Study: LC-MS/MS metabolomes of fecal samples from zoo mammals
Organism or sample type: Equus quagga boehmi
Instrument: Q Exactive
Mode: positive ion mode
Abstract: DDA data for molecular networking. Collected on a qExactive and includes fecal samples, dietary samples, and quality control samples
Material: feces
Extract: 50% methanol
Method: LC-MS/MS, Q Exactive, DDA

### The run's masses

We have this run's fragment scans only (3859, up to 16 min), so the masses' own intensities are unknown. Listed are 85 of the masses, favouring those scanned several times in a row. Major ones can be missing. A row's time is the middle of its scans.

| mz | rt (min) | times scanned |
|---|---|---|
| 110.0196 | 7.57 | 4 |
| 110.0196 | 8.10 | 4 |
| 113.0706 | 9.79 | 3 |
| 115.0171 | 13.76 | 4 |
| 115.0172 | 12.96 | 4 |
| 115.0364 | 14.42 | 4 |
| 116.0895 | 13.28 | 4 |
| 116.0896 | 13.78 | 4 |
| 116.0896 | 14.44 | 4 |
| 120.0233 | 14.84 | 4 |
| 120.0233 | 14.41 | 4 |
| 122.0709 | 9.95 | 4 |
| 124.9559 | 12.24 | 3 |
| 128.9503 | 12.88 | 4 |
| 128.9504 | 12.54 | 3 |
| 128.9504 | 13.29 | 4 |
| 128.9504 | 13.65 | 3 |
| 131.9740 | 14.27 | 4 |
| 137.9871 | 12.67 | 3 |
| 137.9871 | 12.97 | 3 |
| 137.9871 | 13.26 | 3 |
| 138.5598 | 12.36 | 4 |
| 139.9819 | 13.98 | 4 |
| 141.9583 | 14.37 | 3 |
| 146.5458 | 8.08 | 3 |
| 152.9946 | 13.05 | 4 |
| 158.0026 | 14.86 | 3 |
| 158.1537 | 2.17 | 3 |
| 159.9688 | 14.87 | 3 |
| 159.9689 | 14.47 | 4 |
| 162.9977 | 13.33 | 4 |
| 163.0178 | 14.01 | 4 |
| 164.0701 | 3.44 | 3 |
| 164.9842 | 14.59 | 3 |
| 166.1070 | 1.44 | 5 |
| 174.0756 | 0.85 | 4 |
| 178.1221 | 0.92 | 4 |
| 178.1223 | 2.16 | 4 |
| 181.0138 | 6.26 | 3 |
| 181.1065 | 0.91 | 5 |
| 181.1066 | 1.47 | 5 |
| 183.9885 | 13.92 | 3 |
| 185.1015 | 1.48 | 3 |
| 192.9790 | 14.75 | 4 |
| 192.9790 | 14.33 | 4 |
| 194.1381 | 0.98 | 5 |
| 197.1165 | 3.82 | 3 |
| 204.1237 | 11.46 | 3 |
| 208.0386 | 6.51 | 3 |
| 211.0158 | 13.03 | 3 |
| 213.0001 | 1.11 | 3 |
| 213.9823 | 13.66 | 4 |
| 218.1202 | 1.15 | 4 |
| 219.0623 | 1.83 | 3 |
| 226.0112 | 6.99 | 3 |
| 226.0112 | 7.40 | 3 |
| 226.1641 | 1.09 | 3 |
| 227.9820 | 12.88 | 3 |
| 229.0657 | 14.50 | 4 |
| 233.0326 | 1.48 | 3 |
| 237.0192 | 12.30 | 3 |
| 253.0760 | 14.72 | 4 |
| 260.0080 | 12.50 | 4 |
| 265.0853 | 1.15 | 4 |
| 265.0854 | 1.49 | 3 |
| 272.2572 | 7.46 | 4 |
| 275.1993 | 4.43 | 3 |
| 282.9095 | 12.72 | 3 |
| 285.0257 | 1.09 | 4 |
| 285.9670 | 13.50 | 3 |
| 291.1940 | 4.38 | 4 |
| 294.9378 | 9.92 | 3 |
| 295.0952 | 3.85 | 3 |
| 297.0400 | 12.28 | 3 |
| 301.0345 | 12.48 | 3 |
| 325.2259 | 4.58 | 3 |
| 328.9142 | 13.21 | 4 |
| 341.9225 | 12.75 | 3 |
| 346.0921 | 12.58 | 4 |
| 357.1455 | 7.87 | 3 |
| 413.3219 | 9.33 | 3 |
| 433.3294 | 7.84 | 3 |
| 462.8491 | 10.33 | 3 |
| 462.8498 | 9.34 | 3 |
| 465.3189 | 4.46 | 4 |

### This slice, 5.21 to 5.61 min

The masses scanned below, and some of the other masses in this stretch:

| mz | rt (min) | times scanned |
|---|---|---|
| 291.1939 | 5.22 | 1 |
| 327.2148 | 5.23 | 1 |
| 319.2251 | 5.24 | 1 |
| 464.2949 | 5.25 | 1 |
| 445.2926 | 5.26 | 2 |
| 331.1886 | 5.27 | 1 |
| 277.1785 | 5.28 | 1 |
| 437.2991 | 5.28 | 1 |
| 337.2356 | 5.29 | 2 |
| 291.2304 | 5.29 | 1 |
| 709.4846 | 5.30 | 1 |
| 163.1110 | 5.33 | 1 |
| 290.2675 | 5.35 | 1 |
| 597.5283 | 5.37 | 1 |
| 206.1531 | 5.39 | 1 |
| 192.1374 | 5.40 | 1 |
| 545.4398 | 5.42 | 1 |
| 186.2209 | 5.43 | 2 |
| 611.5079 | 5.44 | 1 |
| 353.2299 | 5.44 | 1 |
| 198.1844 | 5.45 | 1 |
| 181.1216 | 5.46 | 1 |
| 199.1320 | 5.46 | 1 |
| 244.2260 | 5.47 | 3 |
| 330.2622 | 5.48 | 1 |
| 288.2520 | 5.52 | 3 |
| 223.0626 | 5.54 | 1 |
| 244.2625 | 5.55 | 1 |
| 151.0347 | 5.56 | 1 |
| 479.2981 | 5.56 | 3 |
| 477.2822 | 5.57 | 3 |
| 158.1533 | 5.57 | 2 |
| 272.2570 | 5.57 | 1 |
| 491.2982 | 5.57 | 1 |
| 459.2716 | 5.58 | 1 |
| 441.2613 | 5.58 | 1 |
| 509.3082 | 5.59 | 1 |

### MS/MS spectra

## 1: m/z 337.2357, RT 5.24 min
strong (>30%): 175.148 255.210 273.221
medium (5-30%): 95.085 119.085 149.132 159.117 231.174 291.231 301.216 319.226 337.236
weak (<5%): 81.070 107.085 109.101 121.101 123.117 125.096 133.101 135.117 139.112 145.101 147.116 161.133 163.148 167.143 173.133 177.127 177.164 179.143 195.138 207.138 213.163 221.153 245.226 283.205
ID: Ion formula C20H33O4+; adduct and structure open.
Peak assignments:
  81.070: C6H9+
  95.085: C7H11+
  119.085: C9H11+
  123.117: C9H15+
  145.101: C11H13+
  149.132: C11H17+
  159.117: C12H15+
  167.143: C11H19O+
  173.133: C13H17+
  175.148: C13H19+
  231.174: C16H23O+
  245.226: C18H29+ (C2H4O4 lost)
  255.210: C19H27+
  273.221: C19H29O+ (CH2O2 + H2O lost)
  291.231: C19H31O2+ (CH2O2 lost)
  301.216: C20H29O2+ (2 H2O lost)
  319.226: C20H31O3+ (H2O lost)
  337.236: C20H33O4+ precursor

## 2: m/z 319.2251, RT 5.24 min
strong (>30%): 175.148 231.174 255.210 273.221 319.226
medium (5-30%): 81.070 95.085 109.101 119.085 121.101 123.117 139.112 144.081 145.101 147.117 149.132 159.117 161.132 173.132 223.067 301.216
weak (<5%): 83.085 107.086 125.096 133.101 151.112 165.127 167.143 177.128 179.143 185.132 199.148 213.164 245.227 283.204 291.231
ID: Ion formula C20H31O3+; adduct and structure open.
Peak assignments:
  81.070: C6H9+
  95.085: C7H11+
  107.086: C8H11+
  109.101: C8H13+
  119.085: C9H11+
  121.101: C9H13+
  123.117: C9H15+
  125.096: C8H13O+
  139.112: C9H15O+
  145.101: C11H13+
  147.117: C11H15+
  149.132: C11H17+
  159.117: C12H15+
  161.132: C12H17+
  173.132: C13H17+
  175.148: C13H19+
  231.174: C16H23O+ (C4H8O2 lost)
  255.210: C19H27+ (CH2O2 + H2O lost)
  273.221: C19H29O+ (CH2O2 lost)
  301.216: C20H29O2+ (H2O lost)
  319.226: C20H31O3+ precursor

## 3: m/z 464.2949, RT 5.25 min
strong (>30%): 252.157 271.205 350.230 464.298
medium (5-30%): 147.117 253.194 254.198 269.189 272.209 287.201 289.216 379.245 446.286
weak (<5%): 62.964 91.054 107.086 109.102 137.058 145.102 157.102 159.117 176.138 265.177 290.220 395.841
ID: Formula candidates: C21H42N3O8+ 0.24. Precursor loses H2O to 446.286. Fragments with one fitting formula: 157.102 C12H13+, 147.117 C11H15+, 145.102 C11H13+, 107.086 C8H11+.

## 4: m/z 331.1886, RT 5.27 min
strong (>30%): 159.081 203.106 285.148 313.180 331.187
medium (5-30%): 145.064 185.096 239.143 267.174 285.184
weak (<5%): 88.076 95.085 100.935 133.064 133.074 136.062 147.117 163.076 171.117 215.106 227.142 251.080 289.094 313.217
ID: Likely 15-Hydroxy-7-oxodehydroabietic acid, CC(C)(O)c1ccc2c(c1)C(=O)CC1C(C)(C(=O)O)CCCC21C or a close isomer (C20H26O4, [M+H]+). Likely class: Prenol lipids.
Ranked candidates for C20H26O4 [M+H]+:
  15-Hydroxy-7-oxodehydroabietic acid, CC(C)(O)c1ccc2c(c1)C(=O)CC1C(C)(C(=O)O)CCCC21C: 0.46
  CC(CO)c1ccc2c(c1)C(=O)CC1C(C)(C(=O)O)CCCC21C (in silico): 0.03
  not listed: 0.51
Peak assignments:
  145.064: C10H9O+
  159.081: C11H11O+
  185.096: C13H13O+
  203.106: C13H15O2+
  239.143: C17H19O+ (C3H8O3 lost)
  267.174: C19H23O+ (CH2O2 + H2O lost)
  285.148: C18H21O3+ (C2H6O lost)
  285.184: C19H25O2+ (CH2O2 lost)
  313.180: C20H25O3+ (H2O lost)
  331.187: C20H27O4+ precursor

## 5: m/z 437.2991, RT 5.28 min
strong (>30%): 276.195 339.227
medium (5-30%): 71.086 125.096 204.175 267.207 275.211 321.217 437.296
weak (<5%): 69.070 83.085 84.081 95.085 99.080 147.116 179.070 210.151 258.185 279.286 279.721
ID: Ion formula C24H41N2O5+; adduct and structure open.
Peak assignments:
  71.086: C5H11+
  84.081: C5H10N+
  99.080: C6H11O+
  125.096: C8H13O+
  204.175: C14H22N+
  267.207: C15H27N2O2+
  275.211: C17H27N2O+
  276.195: C17H26NO2+
  321.217: C18H29N2O3+
  339.227: C18H31N2O4+ (C6H10O lost)
  437.296: C24H41N2O5+ precursor

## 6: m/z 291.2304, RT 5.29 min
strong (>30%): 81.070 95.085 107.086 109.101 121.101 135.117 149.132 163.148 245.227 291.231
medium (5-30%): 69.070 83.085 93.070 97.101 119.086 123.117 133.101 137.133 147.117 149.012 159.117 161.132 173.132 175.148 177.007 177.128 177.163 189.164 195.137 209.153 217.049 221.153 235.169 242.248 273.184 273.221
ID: Ion formula C19H31O2+; adduct and structure open.
Peak assignments:
  69.070: C5H9+
  81.070: C6H9+
  83.085: C6H11+
  93.070: C7H9+
  95.085: C7H11+
  97.101: C7H13+
  107.086: C8H11+
  109.101: C8H13+
  119.086: C9H11+
  121.101: C9H13+
  123.117: C9H15+
  133.101: C10H13+
  135.117: C10H15+
  137.133: C10H17+
  147.117: C11H15+
  149.132: C11H17+
  159.117: C12H15+
  161.132: C12H17+
  163.148: C12H19+
  173.132: C13H17+
  175.148: C13H19+
  177.128: C12H17O+
  177.163: C13H21+
  189.164: C14H21+
  195.137: C12H19O2+ (C7H12 lost)
  209.153: C13H21O2+ (C6H10 lost)
  221.153: C14H21O2+ (C5H10 lost)
  235.169: C15H23O2+ (C4H8 lost)
  245.227: C18H29+ (CH2O2 lost)
  273.221: C19H29O+ (H2O lost)
  291.231: C19H31O2+ precursor

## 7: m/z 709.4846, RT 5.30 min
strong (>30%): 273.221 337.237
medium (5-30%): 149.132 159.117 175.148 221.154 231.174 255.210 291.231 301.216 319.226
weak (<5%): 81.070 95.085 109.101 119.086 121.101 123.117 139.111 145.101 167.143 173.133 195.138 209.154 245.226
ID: Ion formula probably C40H69O10+.
Peak assignments:
  149.132: C11H17+
  159.117: C12H15+
  175.148: C13H19+
  221.154: C14H21O2+
  231.174: C16H23O+
  255.210: C19H27+
  273.221: C19H29O+
  291.231: C19H31O2+
  301.216: C20H29O2+
  319.226: C20H31O3+
  337.237: C20H33O4+

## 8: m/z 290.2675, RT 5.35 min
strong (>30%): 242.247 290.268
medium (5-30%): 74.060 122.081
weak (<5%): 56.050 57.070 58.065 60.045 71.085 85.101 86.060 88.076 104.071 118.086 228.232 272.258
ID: Likely formula C16H35NO3 ([M+H]+, ion C16H36NO3+). Likely class: Organonitrogen compounds.
Ranked candidates for C16H35NO3 [M+H]+:
  N,N-bis(2-hydroxyethyl)dodecan-1-amine oxide, CCCCCCCCCCCC[N+]([O-])(CCO)CCO: 0.49
  not listed: 0.51
Peak assignments:
  56.050: C3H6N+
  57.070: C4H9+
  58.065: C3H8N+
  71.085: C5H11+
  74.060: C3H8NO+
  86.060: C4H8NO+
  88.076: C4H10NO+
  118.086: C5H12NO2+
  122.081: C4H12NO3+
  242.247: C15H32NO+ (CH4O2 lost)
  272.258: C16H34NO2+ (H2O lost)
  290.268: C16H36NO3+ precursor

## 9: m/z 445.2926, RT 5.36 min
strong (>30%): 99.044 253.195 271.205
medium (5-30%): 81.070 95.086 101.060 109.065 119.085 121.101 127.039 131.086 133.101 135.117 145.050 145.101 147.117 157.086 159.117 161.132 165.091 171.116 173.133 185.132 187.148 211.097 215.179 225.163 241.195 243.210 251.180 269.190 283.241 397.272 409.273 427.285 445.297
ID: Ion formula C27H41O5+; adduct and structure open. Likely class: Steroids and steroid derivatives.
Peak assignments:
  81.070: C6H9+
  95.086: C7H11+
  99.044: C5H7O2+
  101.060: C5H9O2+
  109.065: C7H9O+
  119.085: C9H11+
  121.101: C9H13+
  127.039: C6H7O3+
  131.086: C10H11+
  133.101: C10H13+
  135.117: C10H15+
  145.050: C6H9O4+
  145.101: C11H13+
  147.117: C11H15+
  157.086: C8H13O3+
  159.117: C12H15+
  161.132: C12H17+
  165.091: C10H13O2+
  171.116: C13H15+
  173.133: C13H17+
  185.132: C14H17+
  187.148: C14H19+
  211.097: C11H15O4+
  215.179: C16H23+
  225.163: C17H21+
  241.195: C18H25+
  243.210: C18H27+
  251.180: C19H23+
  253.195: C19H25+
  269.190: C19H25O+
  271.205: C19H27O+
  283.241: C21H31+
  397.272: C26H37O3+ (CH4O2 lost)
  409.273: C27H37O3+ (2 H2O lost)
  427.285: C27H39O4+ (H2O lost)
  445.297: C27H41O5+ precursor

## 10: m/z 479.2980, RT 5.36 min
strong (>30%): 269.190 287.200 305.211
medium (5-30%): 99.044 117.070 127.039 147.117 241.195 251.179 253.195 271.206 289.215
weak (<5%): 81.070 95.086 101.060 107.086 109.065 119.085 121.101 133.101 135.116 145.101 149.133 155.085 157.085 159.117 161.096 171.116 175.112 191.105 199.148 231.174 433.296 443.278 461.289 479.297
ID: Ion formula C27H43O7+; adduct and structure open. Likely class: Steroids and steroid derivatives.
Peak assignments:
  99.044: C5H7O2+
  107.086: C8H11+
  117.070: C9H9+
  127.039: C6H7O3+
  145.101: C11H13+
  147.117: C11H15+
  159.117: C12H15+
  241.195: C18H25+
  251.179: C19H23+
  253.195: C19H25+
  269.190: C19H25O+
  271.206: C19H27O+
  287.200: C19H27O2+
  289.215: C19H29O2+
  305.211: C19H29O3+
  479.297: C27H43O7+ precursor

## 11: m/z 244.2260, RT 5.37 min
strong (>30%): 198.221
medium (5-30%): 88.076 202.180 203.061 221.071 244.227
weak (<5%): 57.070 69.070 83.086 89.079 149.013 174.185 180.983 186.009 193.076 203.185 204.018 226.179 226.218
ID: Likely formula C14H29NO2 ([M+H]+, ion C14H30NO2+). Likely class: Carboxylic acids and derivatives.
Peak assignments:
  88.076: C4H10NO+
  198.221: C13H28N+ (CH2O2 lost)
  202.180: C11H24NO2+ (C3H6 lost)
  244.227: C14H30NO2+ precursor

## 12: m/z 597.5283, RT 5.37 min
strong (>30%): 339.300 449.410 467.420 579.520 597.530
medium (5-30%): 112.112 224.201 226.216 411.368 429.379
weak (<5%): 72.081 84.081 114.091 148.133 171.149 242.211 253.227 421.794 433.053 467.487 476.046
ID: Formula candidates: C34H69N4O4+ 0.86. If right, neutral C34H68N4O4, [M+H]+. If C34H69N4O4+: assigned ions: 579.520 C34H67N4O3+, 467.420 C28H55N2O3+, 449.410 C28H53N2O2+, 429.379 C23H49N4O3+, 411.368 C23H47N4O2+, 339.300 C20H39N2O2+, 226.216 C14H28NO+, 224.201 C14H26NO+, 171.149 C9H19N2O+, 112.112 C7H14N+. Precursor loses H2O to 579.520.

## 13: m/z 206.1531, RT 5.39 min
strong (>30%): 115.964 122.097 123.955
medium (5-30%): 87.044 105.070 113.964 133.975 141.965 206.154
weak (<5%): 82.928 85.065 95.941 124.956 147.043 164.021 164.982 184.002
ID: Ion formula probably C13H20NO+. Some main peaks are unassigned, so the spectrum may be mixed.

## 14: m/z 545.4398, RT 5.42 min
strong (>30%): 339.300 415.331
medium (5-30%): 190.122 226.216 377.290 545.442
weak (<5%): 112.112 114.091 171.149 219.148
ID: Likely formula C32H56N4O3 ([M+H]+, ion C32H57N4O3+).
Peak assignments:
  190.122: C12H16NO+
  226.216: C14H28NO+
  339.300: C20H39N2O2+
  377.290: C21H37N4O2+
  415.331: C26H43N2O2+
  545.442: C32H57N4O3+ precursor

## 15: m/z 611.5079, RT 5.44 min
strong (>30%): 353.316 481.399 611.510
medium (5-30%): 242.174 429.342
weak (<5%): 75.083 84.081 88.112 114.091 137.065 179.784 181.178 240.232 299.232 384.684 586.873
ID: Formula candidates: C34H67N4O5+ 0.18.

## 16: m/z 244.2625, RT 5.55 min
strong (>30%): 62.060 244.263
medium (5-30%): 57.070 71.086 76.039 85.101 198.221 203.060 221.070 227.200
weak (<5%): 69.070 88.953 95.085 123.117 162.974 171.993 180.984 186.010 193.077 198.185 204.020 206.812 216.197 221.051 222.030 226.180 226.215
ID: Likely formula C15H33NO ([M+H]+, ion C15H34NO+).
Ranked candidates for C15H33NO [M+H]+:
  2-(tridecan-2-ylamino)ethanol, CCCCCCCCCCCC(C)NCCO: 0.49
  2-tridecoxyethanamine, CCCCCCCCCCCCCOCCN: 0.04
  1-(tridecan-2-ylamino)ethanol, CCCCCCCCCCCC(C)NC(C)O: 0.03
  not listed: 0.44
Peak assignments:
  57.070: C4H9+
  62.060: C2H8NO+
  71.086: C5H11+
  85.101: C6H13+
  95.085: C7H11+
  198.221: C13H28N+ (C2H6O lost)
  244.263: C15H34NO+ precursor

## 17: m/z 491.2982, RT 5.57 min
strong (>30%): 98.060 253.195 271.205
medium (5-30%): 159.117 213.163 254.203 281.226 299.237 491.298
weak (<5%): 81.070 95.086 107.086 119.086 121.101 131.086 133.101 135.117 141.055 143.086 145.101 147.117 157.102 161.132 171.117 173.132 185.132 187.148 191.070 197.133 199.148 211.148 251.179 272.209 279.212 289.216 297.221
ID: Fragments with one fitting formula: 159.117 C12H15+, 98.060 C5H8NO+.

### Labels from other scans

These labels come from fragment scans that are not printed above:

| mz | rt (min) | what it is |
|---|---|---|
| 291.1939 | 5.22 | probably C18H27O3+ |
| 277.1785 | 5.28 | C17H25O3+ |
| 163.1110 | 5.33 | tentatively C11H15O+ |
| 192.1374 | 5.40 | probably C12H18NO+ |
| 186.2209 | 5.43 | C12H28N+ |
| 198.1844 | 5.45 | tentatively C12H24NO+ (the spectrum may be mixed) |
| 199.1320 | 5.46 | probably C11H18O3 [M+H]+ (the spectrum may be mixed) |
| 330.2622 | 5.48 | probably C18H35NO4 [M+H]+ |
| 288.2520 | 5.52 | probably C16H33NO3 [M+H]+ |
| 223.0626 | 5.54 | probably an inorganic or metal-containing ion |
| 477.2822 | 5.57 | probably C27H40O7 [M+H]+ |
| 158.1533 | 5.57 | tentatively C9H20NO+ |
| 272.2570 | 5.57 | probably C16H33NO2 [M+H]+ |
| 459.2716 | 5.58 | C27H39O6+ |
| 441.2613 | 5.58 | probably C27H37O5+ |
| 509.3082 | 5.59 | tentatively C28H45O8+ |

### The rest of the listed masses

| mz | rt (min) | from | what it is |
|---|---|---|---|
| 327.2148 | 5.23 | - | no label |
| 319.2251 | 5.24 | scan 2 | C20H31O3+ |
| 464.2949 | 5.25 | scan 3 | no label |
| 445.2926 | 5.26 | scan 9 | C27H41O5+ |
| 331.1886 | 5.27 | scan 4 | likely 15-Hydroxy-7-oxodehydroabietic acid or an isomer, C20H26O4 [M+H]+ |
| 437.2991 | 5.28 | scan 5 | C24H41N2O5+ |
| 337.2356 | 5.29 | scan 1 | C20H33O4+ |
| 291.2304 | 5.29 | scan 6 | C19H31O2+ |
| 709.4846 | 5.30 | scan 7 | tentatively C40H69O10+ |
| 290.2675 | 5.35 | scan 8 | probably C16H35NO3 [M+H]+ |
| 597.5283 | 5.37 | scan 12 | no label |
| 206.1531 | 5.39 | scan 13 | tentatively C13H20NO+ (the spectrum may be mixed) |
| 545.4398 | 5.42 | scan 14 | probably C32H56N4O3 [M+H]+ |
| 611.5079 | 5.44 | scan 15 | no label |
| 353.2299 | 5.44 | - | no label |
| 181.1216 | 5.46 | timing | probably [M+H-H2O]+ of the molecule that gives 199.1320 (C11H18O3) |
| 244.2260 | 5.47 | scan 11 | probably C14H29NO2 [M+H]+ |
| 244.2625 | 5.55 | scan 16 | probably C15H33NO [M+H]+ |
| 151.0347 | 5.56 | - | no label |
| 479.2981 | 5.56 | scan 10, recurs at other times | C27H43O7+ (perhaps background, or a peak's tail) |
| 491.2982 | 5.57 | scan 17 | no label |

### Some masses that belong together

- At 5.46 min, 2 masses probably come from one molecule, C11H18O3: 199.1320 [M+H]+ and 181.1216 [M+H-H2O]+.